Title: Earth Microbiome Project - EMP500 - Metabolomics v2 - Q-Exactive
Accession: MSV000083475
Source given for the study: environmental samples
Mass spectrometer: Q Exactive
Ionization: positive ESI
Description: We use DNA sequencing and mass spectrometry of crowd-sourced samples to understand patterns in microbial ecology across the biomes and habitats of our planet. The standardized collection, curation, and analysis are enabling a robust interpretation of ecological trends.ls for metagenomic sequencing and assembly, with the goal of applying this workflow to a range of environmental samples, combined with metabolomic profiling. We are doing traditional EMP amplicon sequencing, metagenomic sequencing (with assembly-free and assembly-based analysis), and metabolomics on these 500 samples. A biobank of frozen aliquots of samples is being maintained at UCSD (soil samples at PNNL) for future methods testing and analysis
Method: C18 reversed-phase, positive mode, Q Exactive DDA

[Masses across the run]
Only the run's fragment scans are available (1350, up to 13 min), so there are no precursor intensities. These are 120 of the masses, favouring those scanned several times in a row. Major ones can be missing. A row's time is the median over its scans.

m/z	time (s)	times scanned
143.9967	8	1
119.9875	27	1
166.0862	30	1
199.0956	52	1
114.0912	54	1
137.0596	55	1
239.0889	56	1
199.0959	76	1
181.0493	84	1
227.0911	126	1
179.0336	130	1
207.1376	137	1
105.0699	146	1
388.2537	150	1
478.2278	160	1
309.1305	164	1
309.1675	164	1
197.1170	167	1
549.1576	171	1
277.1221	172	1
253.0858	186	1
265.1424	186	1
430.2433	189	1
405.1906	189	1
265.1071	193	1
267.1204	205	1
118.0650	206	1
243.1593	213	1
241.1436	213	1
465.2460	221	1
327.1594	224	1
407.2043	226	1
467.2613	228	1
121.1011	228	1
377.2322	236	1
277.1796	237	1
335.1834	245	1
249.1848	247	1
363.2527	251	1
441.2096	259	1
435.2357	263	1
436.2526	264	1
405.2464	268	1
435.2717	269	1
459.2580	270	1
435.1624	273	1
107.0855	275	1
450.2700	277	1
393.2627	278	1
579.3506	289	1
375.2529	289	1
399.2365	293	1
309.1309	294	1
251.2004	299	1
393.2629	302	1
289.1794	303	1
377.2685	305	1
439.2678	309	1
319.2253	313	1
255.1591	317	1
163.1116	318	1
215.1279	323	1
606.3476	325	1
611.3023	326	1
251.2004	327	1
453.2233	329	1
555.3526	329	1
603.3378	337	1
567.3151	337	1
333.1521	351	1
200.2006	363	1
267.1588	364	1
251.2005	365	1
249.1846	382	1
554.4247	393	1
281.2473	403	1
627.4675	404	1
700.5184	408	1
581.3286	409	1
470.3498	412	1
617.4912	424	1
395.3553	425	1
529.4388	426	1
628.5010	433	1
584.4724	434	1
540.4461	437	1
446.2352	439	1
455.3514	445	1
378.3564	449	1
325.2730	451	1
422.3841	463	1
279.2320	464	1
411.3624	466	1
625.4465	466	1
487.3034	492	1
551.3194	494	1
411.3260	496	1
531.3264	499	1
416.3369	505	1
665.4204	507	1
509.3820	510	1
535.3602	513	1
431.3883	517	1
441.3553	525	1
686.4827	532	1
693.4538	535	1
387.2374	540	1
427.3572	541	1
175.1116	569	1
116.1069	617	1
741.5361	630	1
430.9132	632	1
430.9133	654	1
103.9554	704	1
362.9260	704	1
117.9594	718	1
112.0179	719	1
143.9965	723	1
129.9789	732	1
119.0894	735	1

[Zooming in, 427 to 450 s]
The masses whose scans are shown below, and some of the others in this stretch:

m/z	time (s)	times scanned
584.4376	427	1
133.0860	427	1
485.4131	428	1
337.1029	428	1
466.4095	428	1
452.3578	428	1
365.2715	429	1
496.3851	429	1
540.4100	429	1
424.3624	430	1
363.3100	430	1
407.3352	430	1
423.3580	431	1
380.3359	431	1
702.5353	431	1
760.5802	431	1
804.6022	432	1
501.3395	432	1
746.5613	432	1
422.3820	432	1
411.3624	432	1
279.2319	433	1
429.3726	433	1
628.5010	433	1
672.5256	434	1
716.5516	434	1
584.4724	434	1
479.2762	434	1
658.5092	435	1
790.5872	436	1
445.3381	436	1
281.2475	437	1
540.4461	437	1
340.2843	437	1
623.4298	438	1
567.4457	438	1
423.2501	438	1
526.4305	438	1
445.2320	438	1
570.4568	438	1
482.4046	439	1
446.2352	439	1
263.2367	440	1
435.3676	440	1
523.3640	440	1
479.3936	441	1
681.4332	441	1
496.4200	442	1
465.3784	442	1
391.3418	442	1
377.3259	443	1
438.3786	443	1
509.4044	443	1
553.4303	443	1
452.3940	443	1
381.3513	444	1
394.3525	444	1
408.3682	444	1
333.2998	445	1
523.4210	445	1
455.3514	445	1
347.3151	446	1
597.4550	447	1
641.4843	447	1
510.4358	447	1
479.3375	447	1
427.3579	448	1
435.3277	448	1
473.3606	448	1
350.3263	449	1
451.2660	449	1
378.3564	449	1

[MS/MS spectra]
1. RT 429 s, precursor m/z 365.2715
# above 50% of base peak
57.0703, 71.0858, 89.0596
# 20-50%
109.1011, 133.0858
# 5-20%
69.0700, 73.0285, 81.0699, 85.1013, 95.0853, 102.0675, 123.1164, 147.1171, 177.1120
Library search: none. Tentative formulas, best first: C19H41O4S+, score 0.15. Fragments with one fitting formula: 147.1171 C11H15+, 133.0858 C6H13O3+, 123.1164 C9H15+, 109.1011 C8H13+, 95.0853 C7H11+, 89.0596 C4H9O2+, 85.1013 C6H13+, 81.0699 C6H9+, 73.0285 C3H5O2+, 71.0858 C5H11+, 69.0700 C5H9+, 57.0703 C4H9+.

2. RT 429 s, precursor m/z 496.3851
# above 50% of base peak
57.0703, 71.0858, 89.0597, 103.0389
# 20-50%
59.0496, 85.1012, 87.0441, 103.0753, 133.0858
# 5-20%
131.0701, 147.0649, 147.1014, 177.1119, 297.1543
Tentatively CCCCCCCCCCCCCOCCOCCOCCOCCOCCOCC(=O)O or a related isomer (C25H50O8, [M+NH4]+).
Peak assignments: m/z 57.0703 C4H9+; m/z 59.0496 C3H7O+; m/z 71.0858 C5H11+; m/z 85.1012 C6H13+; m/z 87.0441 C4H7O2+; m/z 89.0597 C4H9O2+; m/z 103.0389 C4H7O3+; m/z 103.0753 C5H11O2+; m/z 131.0701 C6H11O3+; m/z 133.0858 C6H13O3+; m/z 147.0649 C6H11O4+; m/z 147.1014 C7H15O3+; m/z 177.1119 C8H17O4+; m/z 297.1543 C12H25O8+

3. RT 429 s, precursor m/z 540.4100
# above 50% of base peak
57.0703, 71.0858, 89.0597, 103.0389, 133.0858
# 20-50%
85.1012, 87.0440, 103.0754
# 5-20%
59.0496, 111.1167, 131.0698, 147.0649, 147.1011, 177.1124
Tentatively CCCCCCCCCCCCCOCCOCCOCCOCCOCCOCCOCC(=O)O or a related isomer (C27H54O9, [M+NH4]+).
Peak assignments: m/z 57.0703 C4H9+; m/z 59.0496 C3H7O+; m/z 71.0858 C5H11+; m/z 85.1012 C6H13+; m/z 87.0440 C4H7O2+; m/z 89.0597 C4H9O2+; m/z 103.0389 C4H7O3+; m/z 103.0754 C5H11O2+; m/z 111.1167 C8H15+; m/z 131.0698 C6H11O3+; m/z 133.0858 C6H13O3+; m/z 147.0649 C6H11O4+; m/z 147.1011 C7H15O3+; m/z 177.1124 C8H17O4+

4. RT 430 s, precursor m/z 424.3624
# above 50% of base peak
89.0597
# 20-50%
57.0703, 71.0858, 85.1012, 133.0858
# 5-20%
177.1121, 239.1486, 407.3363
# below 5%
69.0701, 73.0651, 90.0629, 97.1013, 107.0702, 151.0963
Tentatively Laureth-5, CCCCCCCCCCCCOCCOCCOCCOCCOCCO or a related isomer (C22H46O6, [M+NH4]+). Class: Organooxygen compounds.
Peak assignments: m/z 57.0703 C4H9+; m/z 71.0858 C5H11+; m/z 73.0651 C4H9O+; m/z 85.1012 C6H13+; m/z 97.1013 C7H13+; m/z 239.1486 C10H23O6+; m/z 407.3363 C22H47O6+

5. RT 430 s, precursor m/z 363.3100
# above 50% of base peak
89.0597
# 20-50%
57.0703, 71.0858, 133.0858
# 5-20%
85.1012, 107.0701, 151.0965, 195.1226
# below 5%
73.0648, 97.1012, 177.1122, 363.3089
C20H42O5, seen as [M+H]+. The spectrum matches 3,6,9,12-Tetraoxatetracosan-1-ol, CCCCCCCCCCCCOCCOCCOCCOCCO (MSI level 2). Branching and double-bond position are not determined by this spectrum.
Peak assignments: m/z 57.0703 C4H9+; m/z 71.0858 C5H11+; m/z 73.0648 C4H9O+; m/z 85.1012 C6H13+; m/z 97.1012 C7H13+; m/z 107.0701 C4H11O3+; m/z 151.0965 C6H15O4+; m/z 195.1226 C8H19O5+; m/z 363.3089 precursor

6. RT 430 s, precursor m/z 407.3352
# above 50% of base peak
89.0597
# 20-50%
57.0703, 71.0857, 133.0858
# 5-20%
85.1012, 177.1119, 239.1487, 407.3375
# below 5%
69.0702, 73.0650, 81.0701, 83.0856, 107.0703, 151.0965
Appears at about the same time as scan 4, and the two masses fit one molecule, C22H46O6, as [M+NH4]+ there and [M+H]+ here. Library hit: Laureth-5; C22H46O6; [M+H]+; O(CCCCCCCCCCCC)CCOCCOCCOCCOCCO. Chain isomers are possible.
Peak assignments: m/z 57.0703 C4H9+; m/z 69.0702 C5H9+; m/z 71.0857 C5H11+; m/z 73.0650 C4H9O+; m/z 83.0856 C6H11+; m/z 85.1012 C6H13+; m/z 151.0965 C6H15O4+; m/z 239.1487 C10H23O6+; m/z 407.3375 precursor

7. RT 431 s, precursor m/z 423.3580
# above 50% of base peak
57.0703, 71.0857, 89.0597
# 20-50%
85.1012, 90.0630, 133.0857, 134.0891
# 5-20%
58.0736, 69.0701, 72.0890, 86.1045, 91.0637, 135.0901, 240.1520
Tentative composition C25H47N2O3+.
Peak assignments: m/z 57.0703 C4H9+; m/z 69.0701 C5H9+; m/z 71.0857 C5H11+; m/z 85.1012 C6H13+

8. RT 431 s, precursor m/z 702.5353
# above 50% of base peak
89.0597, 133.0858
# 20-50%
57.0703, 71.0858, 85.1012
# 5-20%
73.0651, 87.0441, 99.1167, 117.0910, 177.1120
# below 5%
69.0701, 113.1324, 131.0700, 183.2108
C35H76NO12+; most likely C35H72O12 as [M+NH4]+. No structure assigned.
Peak assignments: m/z 57.0703 C4H9+; m/z 71.0858 C5H11+; m/z 73.0651 C4H9O+; m/z 85.1012 C6H13+; m/z 87.0441 C4H7O2+; m/z 89.0597 C4H9O2+; m/z 99.1167 C7H15+; m/z 117.0910 C6H13O2+; m/z 133.0858 C6H13O3+; m/z 177.1120 C8H17O4+

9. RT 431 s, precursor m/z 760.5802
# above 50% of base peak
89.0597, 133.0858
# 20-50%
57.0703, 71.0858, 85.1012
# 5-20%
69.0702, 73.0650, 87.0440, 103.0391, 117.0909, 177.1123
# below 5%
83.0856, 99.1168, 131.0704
Tentatively CCCCCCCCCCCCCCOCCOCCOCCOCCOCCOCCOCCOCCOCCOCCOCCOCCO or a related isomer (C38H78O13, [M+NH4]+). Class: Organooxygen compounds.
Peak assignments: m/z 57.0703 C4H9+; m/z 69.0702 C5H9+; m/z 71.0858 C5H11+; m/z 73.0650 C4H9O+; m/z 85.1012 C6H13+; m/z 87.0440 C4H7O2+; m/z 89.0597 C4H9O2+; m/z 103.0391 C4H7O3+; m/z 117.0909 C6H13O2+; m/z 133.0858 C6H13O3+; m/z 177.1123 C8H17O4+

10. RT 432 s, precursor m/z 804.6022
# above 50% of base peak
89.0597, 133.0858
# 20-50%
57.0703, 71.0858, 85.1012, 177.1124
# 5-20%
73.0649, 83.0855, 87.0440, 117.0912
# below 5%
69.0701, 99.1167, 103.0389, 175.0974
Tentatively CCCCCCCCCCCCCCOCCOCCOCCOCCOCCOCCOCCOCCOCCOCCOCCOCCOCCO or a related isomer (C40H82O14, [M+NH4]+). Class: Organooxygen compounds.
Peak assignments: m/z 57.0703 C4H9+; m/z 69.0701 C5H9+; m/z 71.0858 C5H11+; m/z 73.0649 C4H9O+; m/z 83.0855 C6H11+; m/z 85.1012 C6H13+; m/z 87.0440 C4H7O2+; m/z 89.0597 C4H9O2+; m/z 99.1167 C7H15+; m/z 117.0912 C6H13O2+; m/z 133.0858 C6H13O3+; m/z 177.1124 C8H17O4+

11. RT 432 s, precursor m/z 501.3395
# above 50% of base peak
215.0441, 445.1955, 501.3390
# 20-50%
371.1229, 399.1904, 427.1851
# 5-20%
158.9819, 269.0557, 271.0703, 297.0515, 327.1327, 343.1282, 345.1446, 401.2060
Comes out with scan 2, and together they fit one molecule, C25H50O8, as [M+NH4]+ there and [M+Na]+ here. That would make the ion C25H50NaO8+.

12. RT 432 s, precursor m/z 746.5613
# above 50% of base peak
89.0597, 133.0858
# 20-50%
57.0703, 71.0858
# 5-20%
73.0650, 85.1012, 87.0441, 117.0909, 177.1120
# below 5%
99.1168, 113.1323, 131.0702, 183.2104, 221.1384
C37H80NO13+; most likely C37H76O13 as [M+NH4]+. No structure assigned.
Peak assignments: m/z 57.0703 C4H9+; m/z 71.0858 C5H11+; m/z 73.0650 C4H9O+; m/z 85.1012 C6H13+; m/z 87.0441 C4H7O2+; m/z 89.0597 C4H9O2+; m/z 117.0909 C6H13O2+; m/z 133.0858 C6H13O3+; m/z 177.1120 C8H17O4+

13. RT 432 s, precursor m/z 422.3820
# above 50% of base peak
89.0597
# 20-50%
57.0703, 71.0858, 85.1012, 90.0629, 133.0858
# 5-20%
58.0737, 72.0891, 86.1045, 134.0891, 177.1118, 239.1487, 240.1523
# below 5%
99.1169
Tentatively 2-[2-[2-(2-pentadecoxyethoxy)ethoxy]ethoxy]ethanol, CCCCCCCCCCCCCCCOCCOCCOCCOCCO or a related isomer (C23H48O5, [M+NH4]+).
Peak assignments: m/z 57.0703 C4H9+; m/z 71.0858 C5H11+; m/z 85.1012 C6H13+

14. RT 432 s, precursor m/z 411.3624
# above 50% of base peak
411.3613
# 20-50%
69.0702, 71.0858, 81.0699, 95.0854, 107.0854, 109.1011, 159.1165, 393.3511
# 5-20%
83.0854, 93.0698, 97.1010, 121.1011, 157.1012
Ion formula C29H47O+; adduct and structure open.
Peak assignments: m/z 69.0702 C5H9+; m/z 71.0858 C5H11+; m/z 81.0699 C6H9+; m/z 83.0854 C6H11+; m/z 93.0698 C7H9+; m/z 95.0854 C7H11+; m/z 97.1010 C7H13+; m/z 107.0854 C8H11+; m/z 109.1011 C8H13+; m/z 157.1012 C12H13+; m/z 159.1165 C12H15+; m/z 393.3511 C29H45+; m/z 411.3613 precursor

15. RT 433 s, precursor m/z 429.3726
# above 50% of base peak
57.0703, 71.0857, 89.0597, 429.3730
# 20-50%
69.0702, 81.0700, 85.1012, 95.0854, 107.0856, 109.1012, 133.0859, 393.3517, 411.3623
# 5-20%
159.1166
C29H49O2+; most likely C29H48O2 as [M+H]+. No structure assigned.
Structure candidates for C29H48O2 [M+H]+, most likely first: Stigmastane-3,6-dione, CCC(CCC(C)C1CCC2C3CC(=O)C4CC(=O)CCC4(C)C3CCC12C)C(C)C, p=0.06; CCC(CCC(C)C1CCC2C3C(=O)C=C4CC(O)CCC4(C)C3CCC12C)C(C)C, p=0.05; CCC(CCC(C)C1CCC2C3C(C=O)=C4CC(O)CCC4(C)C3CCC12C)C(C)C, p=0.03; none of these, p=0.86
Peak assignments: m/z 57.0703 C4H9+; m/z 69.0702 C5H9+; m/z 71.0857 C5H11+; m/z 81.0700 C6H9+; m/z 85.1012 C6H13+; m/z 95.0854 C7H11+; m/z 107.0856 C8H11+; m/z 109.1012 C8H13+; m/z 159.1166 C12H15+; m/z 393.3517 C29H45+; m/z 411.3623 C29H47O+; m/z 429.3730 precursor

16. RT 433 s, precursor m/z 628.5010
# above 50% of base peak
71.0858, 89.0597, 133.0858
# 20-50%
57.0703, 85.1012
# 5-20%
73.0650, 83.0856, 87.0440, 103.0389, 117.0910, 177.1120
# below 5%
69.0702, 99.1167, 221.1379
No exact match. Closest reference: Polidocanol, CCCCCCCCCCCCOCCOCCOCCOCCOCCOCCOCCOCCOCCO ([M+NH4]+ 600.4681), shifted by +28.0313 (+C2H4). 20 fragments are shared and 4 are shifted. Formula C32H66O10, [M+NH4]+. Probably C2H4 more (chain two carbons longer, or two methyls); the site is not known. The formula is firmer than the structure.
Peak assignments: m/z 57.0703 C4H9+; m/z 69.0702 C5H9+; m/z 71.0858 C5H11+; m/z 73.0650 C4H9O+; m/z 83.0856 C6H11+; m/z 85.1012 C6H13+; m/z 87.0440 C4H7O2+; m/z 89.0597 C4H9O2+; m/z 99.1167 C7H15+; m/z 117.0910 C6H13O2+; m/z 133.0858 C6H13O3+; m/z 177.1120 C8H17O4+; m/z 221.1379 C10H21O5+

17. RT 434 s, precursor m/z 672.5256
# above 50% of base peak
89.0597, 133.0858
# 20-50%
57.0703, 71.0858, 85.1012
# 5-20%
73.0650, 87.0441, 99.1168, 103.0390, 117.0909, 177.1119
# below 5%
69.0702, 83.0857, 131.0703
Tentatively CCCCCCCCCCCCCCOCCOCCOCCOCCOCCOCCOCCOCCOCCOCCO or a related isomer (C34H70O11, [M+NH4]+). Class: Organooxygen compounds.
Peak assignments: m/z 57.0703 C4H9+; m/z 69.0702 C5H9+; m/z 71.0858 C5H11+; m/z 73.0650 C4H9O+; m/z 83.0857 C6H11+; m/z 85.1012 C6H13+; m/z 87.0441 C4H7O2+; m/z 89.0597 C4H9O2+; m/z 99.1168 C7H15+; m/z 103.0390 C4H7O3+; m/z 117.0909 C6H13O2+; m/z 133.0858 C6H13O3+; m/z 177.1119 C8H17O4+

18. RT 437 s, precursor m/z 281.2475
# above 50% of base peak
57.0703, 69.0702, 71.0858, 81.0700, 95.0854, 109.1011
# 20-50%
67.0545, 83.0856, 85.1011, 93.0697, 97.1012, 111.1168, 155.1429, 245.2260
Ion formula C18H33O2+; adduct and structure open.
Peak assignments: m/z 57.0703 C4H9+; m/z 67.0545 C5H7+; m/z 69.0702 C5H9+; m/z 71.0858 C5H11+; m/z 81.0700 C6H9+; m/z 83.0856 C6H11+; m/z 85.1011 C6H13+; m/z 93.0697 C7H9+; m/z 95.0854 C7H11+; m/z 97.1012 C7H13+; m/z 109.1011 C8H13+; m/z 111.1168 C8H15+; m/z 155.1429 C10H19O+; m/z 245.2260 C18H29+

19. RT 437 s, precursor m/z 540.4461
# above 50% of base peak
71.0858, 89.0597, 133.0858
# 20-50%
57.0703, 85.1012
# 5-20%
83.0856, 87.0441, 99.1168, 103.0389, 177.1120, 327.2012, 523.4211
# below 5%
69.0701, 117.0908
C28H62NO8+; most likely C28H58O8 as [M+NH4]+. No structure assigned. Class: Organooxygen compounds.
Structure candidates for C28H58O8 [M+NH4]+, most likely first: CCCCCCCCCCCCCCOCCOCCOCCOCCOCCOCCOCCO, p=0.48; none of these, p=0.52
Peak assignments: m/z 57.0703 C4H9+; m/z 69.0701 C5H9+; m/z 71.0858 C5H11+; m/z 83.0856 C6H11+; m/z 85.1012 C6H13+; m/z 87.0441 C4H7O2+; m/z 99.1168 C7H15+; m/z 103.0389 C4H7O3+; m/z 117.0908 C6H13O2+; m/z 327.2012 C14H31O8+; m/z 523.4211 C28H59O8+

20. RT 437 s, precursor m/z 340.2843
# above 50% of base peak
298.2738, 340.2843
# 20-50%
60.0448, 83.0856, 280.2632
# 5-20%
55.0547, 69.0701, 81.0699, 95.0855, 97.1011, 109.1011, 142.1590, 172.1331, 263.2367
C20H38NO3+; most likely C20H37NO3 as [M+H]+. No structure assigned. Class: Fatty Acyls.
Peak assignments: m/z 55.0547 C4H7+; m/z 60.0448 C2H6NO+; m/z 69.0701 C5H9+; m/z 81.0699 C6H9+; m/z 83.0856 C6H11+; m/z 95.0855 C7H11+; m/z 97.1011 C7H13+; m/z 109.1011 C8H13+; m/z 142.1590 C9H20N+; m/z 172.1331 C9H18NO2+; m/z 263.2367 C18H31O+; m/z 280.2632 C18H34NO+; m/z 298.2738 C18H36NO2+; m/z 340.2843 precursor

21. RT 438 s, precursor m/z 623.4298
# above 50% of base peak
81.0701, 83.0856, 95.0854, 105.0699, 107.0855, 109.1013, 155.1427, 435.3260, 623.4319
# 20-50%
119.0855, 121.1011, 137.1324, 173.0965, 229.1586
Ion formula C39H59O6+; adduct and structure open.
Peak assignments: m/z 81.0701 C6H9+; m/z 83.0856 C6H11+; m/z 95.0854 C7H11+; m/z 105.0699 C8H9+; m/z 107.0855 C8H11+; m/z 109.1013 C8H13+; m/z 119.0855 C9H11+; m/z 137.1324 C10H17+; m/z 155.1427 C10H19O+; m/z 173.0965 C12H13O+; m/z 229.1586 C16H21O+; m/z 435.3260 C30H43O2+; m/z 623.4319 precursor

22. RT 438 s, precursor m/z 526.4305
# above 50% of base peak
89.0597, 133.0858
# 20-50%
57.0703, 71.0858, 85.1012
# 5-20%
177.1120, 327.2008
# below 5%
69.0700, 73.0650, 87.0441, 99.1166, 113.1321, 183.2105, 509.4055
Tentatively CCCCCCCCCCCCCOCCOCCOCCOCCOCCOCCOCCO or a related isomer (C27H56O8, [M+NH4]+). Class: Organooxygen compounds.
Peak assignments: m/z 57.0703 C4H9+; m/z 71.0858 C5H11+; m/z 85.1012 C6H13+; m/z 327.2008 C14H31O8+

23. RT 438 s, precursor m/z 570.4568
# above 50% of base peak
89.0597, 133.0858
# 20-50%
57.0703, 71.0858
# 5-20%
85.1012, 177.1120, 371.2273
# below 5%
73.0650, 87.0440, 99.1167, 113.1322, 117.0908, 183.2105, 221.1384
Tentatively CCCCCCCCCCCCCOCCOCCOCCOCCOCCOCCOCCOCCO or a related isomer (C29H60O9, [M+NH4]+). Class: Organooxygen compounds.
Structure candidates for C29H60O9 [M+NH4]+, most likely first: CCCCCCCCCCCCCOCCOCCOCCOCCOCCOCCOCCOCCO, p=0.41; CC(C)CCCCCCCCCCOCCOCCOCCOCCOCCOCCOCCOCCO, p=0.10; none of these, p=0.49
Peak assignments: m/z 57.0703 C4H9+; m/z 71.0858 C5H11+; m/z 85.1012 C6H13+; m/z 87.0440 C4H7O2+; m/z 89.0597 C4H9O2+; m/z 133.0858 C6H13O3+; m/z 177.1120 C8H17O4+; m/z 371.2273 C16H35O9+

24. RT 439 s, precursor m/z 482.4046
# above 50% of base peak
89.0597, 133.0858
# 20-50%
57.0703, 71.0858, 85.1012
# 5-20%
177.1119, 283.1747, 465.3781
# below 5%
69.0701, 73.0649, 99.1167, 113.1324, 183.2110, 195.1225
C25H56NO7+; most likely C25H52O7 as [M+NH4]+. No structure assigned. Class: Organooxygen compounds.
Peak assignments: m/z 57.0703 C4H9+; m/z 71.0858 C5H11+; m/z 85.1012 C6H13+; m/z 283.1747 C12H27O7+; m/z 465.3781 C25H53O7+

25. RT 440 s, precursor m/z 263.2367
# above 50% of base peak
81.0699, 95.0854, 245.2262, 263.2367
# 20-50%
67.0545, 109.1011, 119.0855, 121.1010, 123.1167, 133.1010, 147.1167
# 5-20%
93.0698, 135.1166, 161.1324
Ion formula C18H31O+; adduct and structure open.
Peak assignments: m/z 67.0545 C5H7+; m/z 81.0699 C6H9+; m/z 93.0698 C7H9+; m/z 95.0854 C7H11+; m/z 109.1011 C8H13+; m/z 119.0855 C9H11+; m/z 123.1167 C9H15+; m/z 133.1010 C10H13+; m/z 135.1166 C10H15+; m/z 147.1167 C11H15+; m/z 161.1324 C12H17+; m/z 245.2262 C18H29+; m/z 263.2367 precursor

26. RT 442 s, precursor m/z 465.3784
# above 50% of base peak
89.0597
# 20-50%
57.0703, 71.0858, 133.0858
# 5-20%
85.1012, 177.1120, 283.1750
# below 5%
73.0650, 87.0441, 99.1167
Elutes with scan 24, and together they fit one molecule, C25H52O7, as [M+NH4]+ there and [M+H]+ here. That would make the ion C25H53O7+.
Peak assignments: m/z 57.0703 C4H9+; m/z 71.0858 C5H11+; m/z 85.1012 C6H13+; m/z 283.1750 C12H27O7+

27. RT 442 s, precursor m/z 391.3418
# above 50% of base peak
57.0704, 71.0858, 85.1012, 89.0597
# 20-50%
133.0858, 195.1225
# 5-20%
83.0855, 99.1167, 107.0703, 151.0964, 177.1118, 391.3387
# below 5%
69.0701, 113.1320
Ion formula C22H47O5+; adduct and structure open. Class: Organooxygen compounds.
Peak assignments: m/z 57.0704 C4H9+; m/z 69.0701 C5H9+; m/z 71.0858 C5H11+; m/z 83.0855 C6H11+; m/z 85.1012 C6H13+; m/z 99.1167 C7H15+; m/z 107.0703 C4H11O3+; m/z 151.0964 C6H15O4+; m/z 195.1225 C8H19O5+; m/z 391.3387 precursor

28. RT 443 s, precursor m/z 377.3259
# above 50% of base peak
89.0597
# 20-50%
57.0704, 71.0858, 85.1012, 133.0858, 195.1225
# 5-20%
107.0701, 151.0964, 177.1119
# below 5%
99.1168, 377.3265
Tentatively 2-[2-[2-(2-tridecoxyethoxy)ethoxy]ethoxy]ethanol, CCCCCCCCCCCCCOCCOCCOCCOCCO or a related isomer (C21H44O5, [M+H]+). Class: Organooxygen compounds.
Peak assignments: m/z 57.0704 C4H9+; m/z 71.0858 C5H11+; m/z 85.1012 C6H13+; m/z 107.0701 C4H11O3+; m/z 151.0964 C6H15O4+; m/z 195.1225 C8H19O5+; m/z 377.3265 precursor

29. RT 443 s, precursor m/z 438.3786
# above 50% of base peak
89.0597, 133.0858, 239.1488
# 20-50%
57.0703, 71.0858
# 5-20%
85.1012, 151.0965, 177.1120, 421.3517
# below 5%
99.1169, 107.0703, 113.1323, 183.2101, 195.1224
C23H52NO6+; most likely C23H48O6 as [M+NH4]+. No structure assigned. Class: Organooxygen compounds.
Peak assignments: m/z 57.0703 C4H9+; m/z 71.0858 C5H11+; m/z 85.1012 C6H13+; m/z 151.0965 C6H15O4+; m/z 195.1224 C8H19O5+; m/z 239.1488 C10H23O6+; m/z 421.3517 C23H49O6+

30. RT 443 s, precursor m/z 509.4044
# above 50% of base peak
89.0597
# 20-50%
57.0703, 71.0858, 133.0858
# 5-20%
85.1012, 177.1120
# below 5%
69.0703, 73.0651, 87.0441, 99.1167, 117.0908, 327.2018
Elutes with scan 22, and together they fit one molecule, C27H56O8, as [M+NH4]+ there and [M+H]+ here. That would make the ion C27H57O8+.
Peak assignments: m/z 57.0703 C4H9+; m/z 71.0858 C5H11+; m/z 73.0651 C4H9O+; m/z 85.1012 C6H13+

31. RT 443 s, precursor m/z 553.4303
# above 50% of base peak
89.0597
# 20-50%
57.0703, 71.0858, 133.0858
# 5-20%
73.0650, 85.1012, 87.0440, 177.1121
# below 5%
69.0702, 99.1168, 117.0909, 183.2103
Appears at about the same time as scan 23, and together they fit one molecule, C29H60O9, as [M+NH4]+ there and [M+H]+ here. The ion is then C29H61O9+.
Peak assignments: m/z 57.0703 C4H9+; m/z 71.0858 C5H11+; m/z 73.0650 C4H9O+; m/z 85.1012 C6H13+; m/z 87.0440 C4H7O2+; m/z 89.0597 C4H9O2+; m/z 133.0858 C6H13O3+; m/z 177.1121 C8H17O4+

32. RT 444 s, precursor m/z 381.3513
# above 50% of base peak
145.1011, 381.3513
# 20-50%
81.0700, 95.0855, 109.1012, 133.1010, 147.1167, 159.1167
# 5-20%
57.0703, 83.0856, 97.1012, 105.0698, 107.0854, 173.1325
Ion formula C28H45+; adduct and structure open. Class: Steroids and steroid derivatives.
Peak assignments: m/z 57.0703 C4H9+; m/z 81.0700 C6H9+; m/z 83.0856 C6H11+; m/z 95.0855 C7H11+; m/z 97.1012 C7H13+; m/z 105.0698 C8H9+; m/z 107.0854 C8H11+; m/z 109.1012 C8H13+; m/z 133.1010 C10H13+; m/z 145.1011 C11H13+; m/z 147.1167 C11H15+; m/z 159.1167 C12H15+; m/z 173.1325 C13H17+; m/z 381.3513 precursor

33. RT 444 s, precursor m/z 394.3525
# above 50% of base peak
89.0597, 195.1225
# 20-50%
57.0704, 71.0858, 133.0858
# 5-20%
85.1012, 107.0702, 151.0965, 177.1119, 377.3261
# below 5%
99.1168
Appears at about the same time as scan 28, and together they fit one molecule, C21H44O5, as [M+H]+ there and [M+NH4]+ here. So this ion is probably C21H48NO5+.
Peak assignments: m/z 57.0704 C4H9+; m/z 71.0858 C5H11+; m/z 85.1012 C6H13+; m/z 107.0702 C4H11O3+; m/z 151.0965 C6H15O4+; m/z 195.1225 C8H19O5+; m/z 377.3261 C21H45O5+

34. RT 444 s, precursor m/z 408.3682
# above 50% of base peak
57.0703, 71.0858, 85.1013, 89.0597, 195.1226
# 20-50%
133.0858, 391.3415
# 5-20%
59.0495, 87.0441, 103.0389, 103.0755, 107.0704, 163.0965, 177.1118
Tentatively 2-[2-[2-(2-tetradecoxyethoxy)ethoxy]ethoxy]ethanol, CCCCCCCCCCCCCCOCCOCCOCCOCCO or a related isomer (C22H46O5, [M+NH4]+). Class: Organooxygen compounds.
Structure candidates for C22H46O5 [M+NH4]+, most likely first: 2-[2-[2-(2-tetradecoxyethoxy)ethoxy]ethoxy]ethanol, CCCCCCCCCCCCCCOCCOCCOCCOCCO, p=0.20; none of these, p=0.80
Peak assignments: m/z 57.0703 C4H9+; m/z 59.0495 C3H7O+; m/z 71.0858 C5H11+; m/z 85.1013 C6H13+; m/z 87.0441 C4H7O2+; m/z 103.0389 C4H7O3+; m/z 103.0755 C5H11O2+; m/z 107.0704 C4H11O3+; m/z 163.0965 C7H15O4+; m/z 195.1226 C8H19O5+; m/z 391.3415 C22H47O5+

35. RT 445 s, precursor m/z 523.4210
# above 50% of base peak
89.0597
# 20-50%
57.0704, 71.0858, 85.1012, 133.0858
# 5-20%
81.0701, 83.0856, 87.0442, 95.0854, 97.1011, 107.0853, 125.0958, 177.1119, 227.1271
C28H59O8+; most likely C28H58O8 as [M+H]+. No structure assigned. Class: Organooxygen compounds.
Structure candidates for C28H58O8 [M+H]+, most likely first: CCCCCCCCCCCCCCOCCOCCOCCOCCOCCOCCOCCO, p=0.48; CCCCCCCCCCCC(C)COCCOCCOCCOCCOCCOCCOCCO (in silico), p=0.03; none of these, p=0.49
Peak assignments: m/z 57.0704 C4H9+; m/z 71.0858 C5H11+; m/z 81.0701 C6H9+; m/z 83.0856 C6H11+; m/z 85.1012 C6H13+; m/z 87.0442 C4H7O2+; m/z 95.0854 C7H11+; m/z 97.1011 C7H13+; m/z 107.0853 C8H11+; m/z 125.0958 C8H13O+; m/z 227.1271 C12H19O4+

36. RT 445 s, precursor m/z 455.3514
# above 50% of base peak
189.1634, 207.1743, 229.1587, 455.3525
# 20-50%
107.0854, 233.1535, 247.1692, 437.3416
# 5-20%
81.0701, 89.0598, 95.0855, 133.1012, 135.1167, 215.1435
Ion formula C30H47O3+; adduct and structure open. Class: Prenol lipids.
Peak assignments: m/z 81.0701 C6H9+; m/z 95.0855 C7H11+; m/z 107.0854 C8H11+; m/z 133.1012 C10H13+; m/z 135.1167 C10H15+; m/z 189.1634 C14H21+; m/z 207.1743 C14H23O+; m/z 215.1435 C15H19O+; m/z 229.1587 C16H21O+; m/z 233.1535 C15H21O2+; m/z 247.1692 C16H23O2+; m/z 437.3416 C30H45O2+; m/z 455.3525 precursor

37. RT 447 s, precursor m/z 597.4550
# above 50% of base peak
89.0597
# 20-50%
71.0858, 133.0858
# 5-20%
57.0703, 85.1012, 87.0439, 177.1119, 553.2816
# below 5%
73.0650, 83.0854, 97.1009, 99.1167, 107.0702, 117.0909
C31H65O10+; most likely C31H64O10 as [M+H]+. No structure assigned. Class: Organooxygen compounds.
Structure candidates for C31H64O10 [M+H]+, most likely first: CCCCCCCCCCCCCOCCOCCOCCOCCOCCOCCOCCOCCOCCO, p=0.29; CC(C)CCCCCCCCCCOCCOCCOCCOCCOCCOCCOCCOCCOCCO, p=0.06; CCCCCCCCCCC(C)COCCOCCOCCOCCOCCOCCOCCOCCOCCO, p=0.03; none of these, p=0.62
Peak assignments: m/z 57.0703 C4H9+; m/z 71.0858 C5H11+; m/z 73.0650 C4H9O+; m/z 85.1012 C6H13+; m/z 87.0439 C4H7O2+; m/z 89.0597 C4H9O2+; m/z 117.0909 C6H13O2+; m/z 133.0858 C6H13O3+; m/z 177.1119 C8H17O4+

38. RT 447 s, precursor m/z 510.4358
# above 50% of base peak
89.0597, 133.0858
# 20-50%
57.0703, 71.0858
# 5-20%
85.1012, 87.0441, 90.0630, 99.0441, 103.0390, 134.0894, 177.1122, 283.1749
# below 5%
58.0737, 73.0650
C27H60NO7+; most likely C27H56O7 as [M+NH4]+. No structure assigned. Class: Organooxygen compounds.
Structure candidates for C27H56O7 [M+NH4]+, most likely first: CCCCCCCCCCCCCCCOCCOCCOCCOCCOCCOCCO, p=0.50; none of these, p=0.50
Peak assignments: m/z 57.0703 C4H9+; m/z 71.0858 C5H11+; m/z 73.0650 C4H9O+; m/z 85.1012 C6H13+; m/z 87.0441 C4H7O2+; m/z 99.0441 C5H7O2+; m/z 103.0390 C4H7O3+; m/z 283.1749 C12H27O7+

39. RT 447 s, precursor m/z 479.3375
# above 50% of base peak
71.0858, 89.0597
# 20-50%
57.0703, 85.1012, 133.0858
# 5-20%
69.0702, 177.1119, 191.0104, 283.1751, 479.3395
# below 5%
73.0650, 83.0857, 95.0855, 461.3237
Ion formula C28H47O6+; adduct and structure open.
Peak assignments: m/z 57.0703 C4H9+; m/z 69.0702 C5H9+; m/z 71.0858 C5H11+; m/z 83.0857 C6H11+; m/z 85.1012 C6H13+; m/z 95.0855 C7H11+; m/z 479.3395 precursor

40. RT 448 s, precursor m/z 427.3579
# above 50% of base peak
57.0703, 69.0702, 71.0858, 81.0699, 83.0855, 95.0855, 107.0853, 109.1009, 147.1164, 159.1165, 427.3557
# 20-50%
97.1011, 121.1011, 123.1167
Ion formula C29H47O2+; adduct and structure open. Class: Steroids and steroid derivatives.
Structure candidates for C29H46O2 [M+H]+, most likely first: CCC(CCC(C)C1CCC2(C)C1CCC1C2CC(=O)C2=CC(=O)CCC21C)C(C)C, p=0.07; CCC(CCC(C)C1CCC2C3=CC(=O)C4CC(=O)CCC4(C)C3CCC21C)C(C)C (in silico), p=0.06; none of these, p=0.87
Peak assignments: m/z 57.0703 C4H9+; m/z 69.0702 C5H9+; m/z 71.0858 C5H11+; m/z 81.0699 C6H9+; m/z 83.0855 C6H11+; m/z 95.0855 C7H11+; m/z 97.1011 C7H13+; m/z 107.0853 C8H11+; m/z 109.1009 C8H13+; m/z 123.1167 C9H15+; m/z 147.1164 C11H15+; m/z 159.1165 C12H15+; m/z 427.3557 precursor

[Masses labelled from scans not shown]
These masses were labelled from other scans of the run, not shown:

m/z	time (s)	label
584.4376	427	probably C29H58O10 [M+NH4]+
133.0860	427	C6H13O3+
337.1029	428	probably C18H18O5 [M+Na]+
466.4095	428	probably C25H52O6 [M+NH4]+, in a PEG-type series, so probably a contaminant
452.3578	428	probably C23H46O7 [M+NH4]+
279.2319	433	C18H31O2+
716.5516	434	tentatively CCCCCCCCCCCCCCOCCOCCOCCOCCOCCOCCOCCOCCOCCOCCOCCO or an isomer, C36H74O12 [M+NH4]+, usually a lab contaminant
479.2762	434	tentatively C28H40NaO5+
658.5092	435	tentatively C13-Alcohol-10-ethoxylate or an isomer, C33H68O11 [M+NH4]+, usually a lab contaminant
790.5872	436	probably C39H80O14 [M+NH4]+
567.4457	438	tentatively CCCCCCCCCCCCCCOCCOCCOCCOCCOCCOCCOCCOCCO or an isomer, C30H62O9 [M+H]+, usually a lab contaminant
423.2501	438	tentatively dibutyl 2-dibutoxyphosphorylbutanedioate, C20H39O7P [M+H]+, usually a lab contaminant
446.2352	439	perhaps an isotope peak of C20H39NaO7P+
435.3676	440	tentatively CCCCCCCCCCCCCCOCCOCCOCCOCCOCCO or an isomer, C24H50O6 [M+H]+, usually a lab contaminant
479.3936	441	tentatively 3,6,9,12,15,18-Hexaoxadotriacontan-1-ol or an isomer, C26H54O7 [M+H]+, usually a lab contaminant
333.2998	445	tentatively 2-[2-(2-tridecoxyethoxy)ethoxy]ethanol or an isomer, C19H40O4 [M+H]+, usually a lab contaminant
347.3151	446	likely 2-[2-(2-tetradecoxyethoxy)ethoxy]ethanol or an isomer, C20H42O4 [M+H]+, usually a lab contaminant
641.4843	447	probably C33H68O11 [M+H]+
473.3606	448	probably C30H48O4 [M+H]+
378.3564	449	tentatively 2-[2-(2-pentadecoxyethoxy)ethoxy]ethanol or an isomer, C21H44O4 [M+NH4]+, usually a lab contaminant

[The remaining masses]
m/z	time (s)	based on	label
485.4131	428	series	likely an ethoxylated polymer, one of a series with steps of C2H4O
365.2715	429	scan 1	unassigned
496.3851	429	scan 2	tentatively CCCCCCCCCCCCCOCCOCCOCCOCCOCCOCC(=O)O or an isomer, C25H50O8 [M+NH4]+, usually a lab contaminant
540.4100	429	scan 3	tentatively CCCCCCCCCCCCCOCCOCCOCCOCCOCCOCCOCC(=O)O or an isomer, C27H54O9 [M+NH4]+, usually a lab contaminant
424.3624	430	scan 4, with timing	probably [M+NH4]+ of the molecule that gives 407.3352 (putatively Laureth-5 or an isomer), usually a lab contaminant
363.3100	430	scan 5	putatively 3,6,9,12-Tetraoxatetracosan-1-ol or an isomer, C20H42O5 [M+H]+, usually a lab contaminant
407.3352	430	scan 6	putatively Laureth-5 or an isomer, C22H46O6 [M+H]+, usually a lab contaminant
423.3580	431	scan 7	tentatively C25H47N2O3+
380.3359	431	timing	probably [M+NH4]+ of the molecule that gives 363.3100 (putatively 3,6,9,12-Tetraoxatetracosan-1-ol or an isomer), usually a lab contaminant
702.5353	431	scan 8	probably C35H72O12 [M+NH4]+
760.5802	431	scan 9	tentatively CCCCCCCCCCCCCCOCCOCCOCCOCCOCCOCCOCCOCCOCCOCCOCCOCCO or an isomer, C38H78O13 [M+NH4]+, usually a lab contaminant
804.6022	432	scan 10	tentatively CCCCCCCCCCCCCCOCCOCCOCCOCCOCCOCCOCCOCCOCCOCCOCCOCCOCCO or an isomer, C40H82O14 [M+NH4]+, usually a lab contaminant
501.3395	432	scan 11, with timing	probably [M+Na]+ of the molecule that gives 496.3851 (tentatively CCCCCCCCCCCCCOCCOCCOCCOCCOCCOCC(=O)O or an isomer), usually a lab contaminant
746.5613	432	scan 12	probably C37H76O13 [M+NH4]+
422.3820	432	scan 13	tentatively 2-[2-[2-(2-pentadecoxyethoxy)ethoxy]ethoxy]ethanol or an isomer, C23H48O5 [M+NH4]+, usually a lab contaminant
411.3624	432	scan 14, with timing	probably [M+H-H2O]+ of the molecule that gives 429.3726 (C29H48O2)
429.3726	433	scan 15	probably C29H48O2 [M+H]+
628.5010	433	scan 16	probably C32H66O10 [M+NH4]+, in a PEG-type series, so probably a contaminant
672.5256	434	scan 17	tentatively CCCCCCCCCCCCCCOCCOCCOCCOCCOCCOCCOCCOCCOCCOCCO or an isomer, C34H70O11 [M+NH4]+, usually a lab contaminant
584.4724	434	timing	probably [M+NH4]+ of the molecule that gives 567.4457 (tentatively CCCCCCCCCCCCCCOCCOCCOCCOCCOCCOCCOCCOCCO or an isomer), usually a lab contaminant
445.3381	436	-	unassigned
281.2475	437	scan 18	C18H33O2+
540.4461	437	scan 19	probably C28H58O8 [M+NH4]+, in a PEG-type series, so probably a contaminant
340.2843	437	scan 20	probably C20H37NO3 [M+H]+
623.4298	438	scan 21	C39H59O6+
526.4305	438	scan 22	tentatively CCCCCCCCCCCCCOCCOCCOCCOCCOCCOCCOCCO or an isomer, C27H56O8 [M+NH4]+, usually a lab contaminant
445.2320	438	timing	probably [M+Na]+ of the molecule that gives 423.2501 (tentatively dibutyl 2-dibutoxyphosphorylbutanedioate), usually a lab contaminant
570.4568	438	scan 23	tentatively CCCCCCCCCCCCCOCCOCCOCCOCCOCCOCCOCCOCCO or an isomer, C29H60O9 [M+NH4]+, usually a lab contaminant
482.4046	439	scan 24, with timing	probably [M+NH4]+ of the molecule that gives 465.3784 (C25H52O7), in a PEG-type series, so probably a contaminant
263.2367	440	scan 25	C18H31O+
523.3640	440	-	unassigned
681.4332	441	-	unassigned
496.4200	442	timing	probably [M+NH4]+ of the molecule that gives 479.3936 (tentatively 3,6,9,12,15,18-Hexaoxadotriacontan-1-ol or an isomer), usually a lab contaminant
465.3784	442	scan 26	probably C25H52O7 [M+H]+, in a PEG-type series, so probably a contaminant
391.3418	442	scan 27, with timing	probably [M+H]+ of the molecule that gives 408.3682 (C22H46O5), usually a lab contaminant
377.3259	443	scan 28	tentatively 2-[2-[2-(2-tridecoxyethoxy)ethoxy]ethoxy]ethanol or an isomer, C21H44O5 [M+H]+, usually a lab contaminant
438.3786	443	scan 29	probably C23H48O6 [M+NH4]+, in a PEG-type series, so probably a contaminant
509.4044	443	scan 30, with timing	probably [M+H]+ of the molecule that gives 526.4305 (tentatively CCCCCCCCCCCCCOCCOCCOCCOCCOCCOCCOCCO or an isomer), usually a lab contaminant
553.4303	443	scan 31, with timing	probably [M+H]+ of the molecule that gives 570.4568 (tentatively CCCCCCCCCCCCCOCCOCCOCCOCCOCCOCCOCCOCCO or an isomer), usually a lab contaminant
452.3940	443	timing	probably [M+NH4]+ of the molecule that gives 435.3676 (tentatively CCCCCCCCCCCCCCOCCOCCOCCOCCOCCO or an isomer), usually a lab contaminant
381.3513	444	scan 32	C28H45+
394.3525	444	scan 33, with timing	probably [M+NH4]+ of the molecule that gives 377.3259 (C21H44O5), usually a lab contaminant
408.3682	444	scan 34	tentatively 2-[2-[2-(2-tetradecoxyethoxy)ethoxy]ethoxy]ethanol or an isomer, C22H46O5 [M+NH4]+, usually a lab contaminant
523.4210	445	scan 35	probably C28H58O8 [M+H]+, in a PEG-type series, so probably a contaminant
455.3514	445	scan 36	C30H47O3+
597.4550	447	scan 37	probably C31H64O10 [M+H]+, in a PEG-type series, so probably a contaminant
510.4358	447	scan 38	probably C27H56O7 [M+NH4]+, in a PEG-type series, so probably a contaminant
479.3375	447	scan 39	C28H47O6+
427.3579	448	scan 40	C29H47O2+
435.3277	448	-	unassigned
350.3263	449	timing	probably [M+NH4]+ of the molecule that gives 333.2998 (tentatively 2-[2-(2-tridecoxyethoxy)ethoxy]ethanol or an isomer), usually a lab contaminant
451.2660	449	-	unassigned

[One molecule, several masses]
- At 429 s, 2 masses probably come from one molecule, tentatively CCCCCCCCCCCCCOCCOCCOCCOCCOCCOCC(=O)O or an isomer (C25H50O8), usually a lab contaminant: 496.3851 [M+NH4]+ and 501.3395 [M+Na]+.
- At 430 s, 2 masses probably come from one molecule, putatively 3,6,9,12-Tetraoxatetracosan-1-ol or an isomer (C20H42O5), usually a lab contaminant: 363.3100 [M+H]+ and 380.3359 [M+NH4]+.
- At 430 s, 2 masses probably come from one molecule, putatively Laureth-5 or an isomer (C22H46O6), usually a lab contaminant: 407.3352 [M+H]+ and 424.3624 [M+NH4]+.
- At 433 s, 2 masses probably come from one molecule, C29H48O2: 429.3726 [M+H]+ and 411.3624 [M+H-H2O]+.
- At 438 s, 2 masses probably come from one molecule, tentatively CCCCCCCCCCCCCCOCCOCCOCCOCCOCCOCCOCCOCCO or an isomer (C30H62O9), usually a lab contaminant: 567.4457 [M+H]+ and 584.4724 [M+NH4]+.
- At 438 s, 2 masses probably come from one molecule, tentatively dibutyl 2-dibutoxyphosphorylbutanedioate (C20H39O7P), usually a lab contaminant: 423.2501 [M+H]+ and 445.2320 [M+Na]+.
- At 438 s, 2 masses probably come from one molecule, tentatively CCCCCCCCCCCCCOCCOCCOCCOCCOCCOCCOCCO or an isomer (C27H56O8), usually a lab contaminant: 526.4305 [M+NH4]+ and 509.4044 [M+H]+.
- At 438 s, 2 masses probably come from one molecule, tentatively CCCCCCCCCCCCCOCCOCCOCCOCCOCCOCCOCCOCCO or an isomer (C29H60O9), usually a lab contaminant: 570.4568 [M+NH4]+ and 553.4303 [M+H]+.
- At 440 s, 2 masses probably come from one molecule, tentatively CCCCCCCCCCCCCCOCCOCCOCCOCCOCCO or an isomer (C24H50O6), usually a lab contaminant: 435.3676 [M+H]+ and 452.3940 [M+NH4]+.
- At 441 s, 2 masses probably come from one molecule, tentatively 3,6,9,12,15,18-Hexaoxadotriacontan-1-ol or an isomer (C26H54O7), usually a lab contaminant: 479.3936 [M+H]+ and 496.4200 [M+NH4]+.
- At 442 s, 2 masses probably come from one molecule, C25H52O7, in a PEG-type series, so probably a contaminant: 465.3784 [M+H]+ and 482.4046 [M+NH4]+.
- At 443 s, 2 masses probably come from one molecule, tentatively 2-[2-[2-(2-tridecoxyethoxy)ethoxy]ethoxy]ethanol or an isomer (C21H44O5), usually a lab contaminant: 377.3259 [M+H]+ and 394.3525 [M+NH4]+.
- At 444 s, 2 masses probably come from one molecule, tentatively 2-[2-[2-(2-tetradecoxyethoxy)ethoxy]ethoxy]ethanol or an isomer (C22H46O5), usually a lab contaminant: 408.3682 [M+NH4]+ and 391.3418 [M+H]+.
- At 445 s, 2 masses probably come from one molecule, tentatively 2-[2-(2-tridecoxyethoxy)ethoxy]ethanol or an isomer (C19H40O4), usually a lab contaminant: 333.2998 [M+H]+ and 350.3263 [M+NH4]+.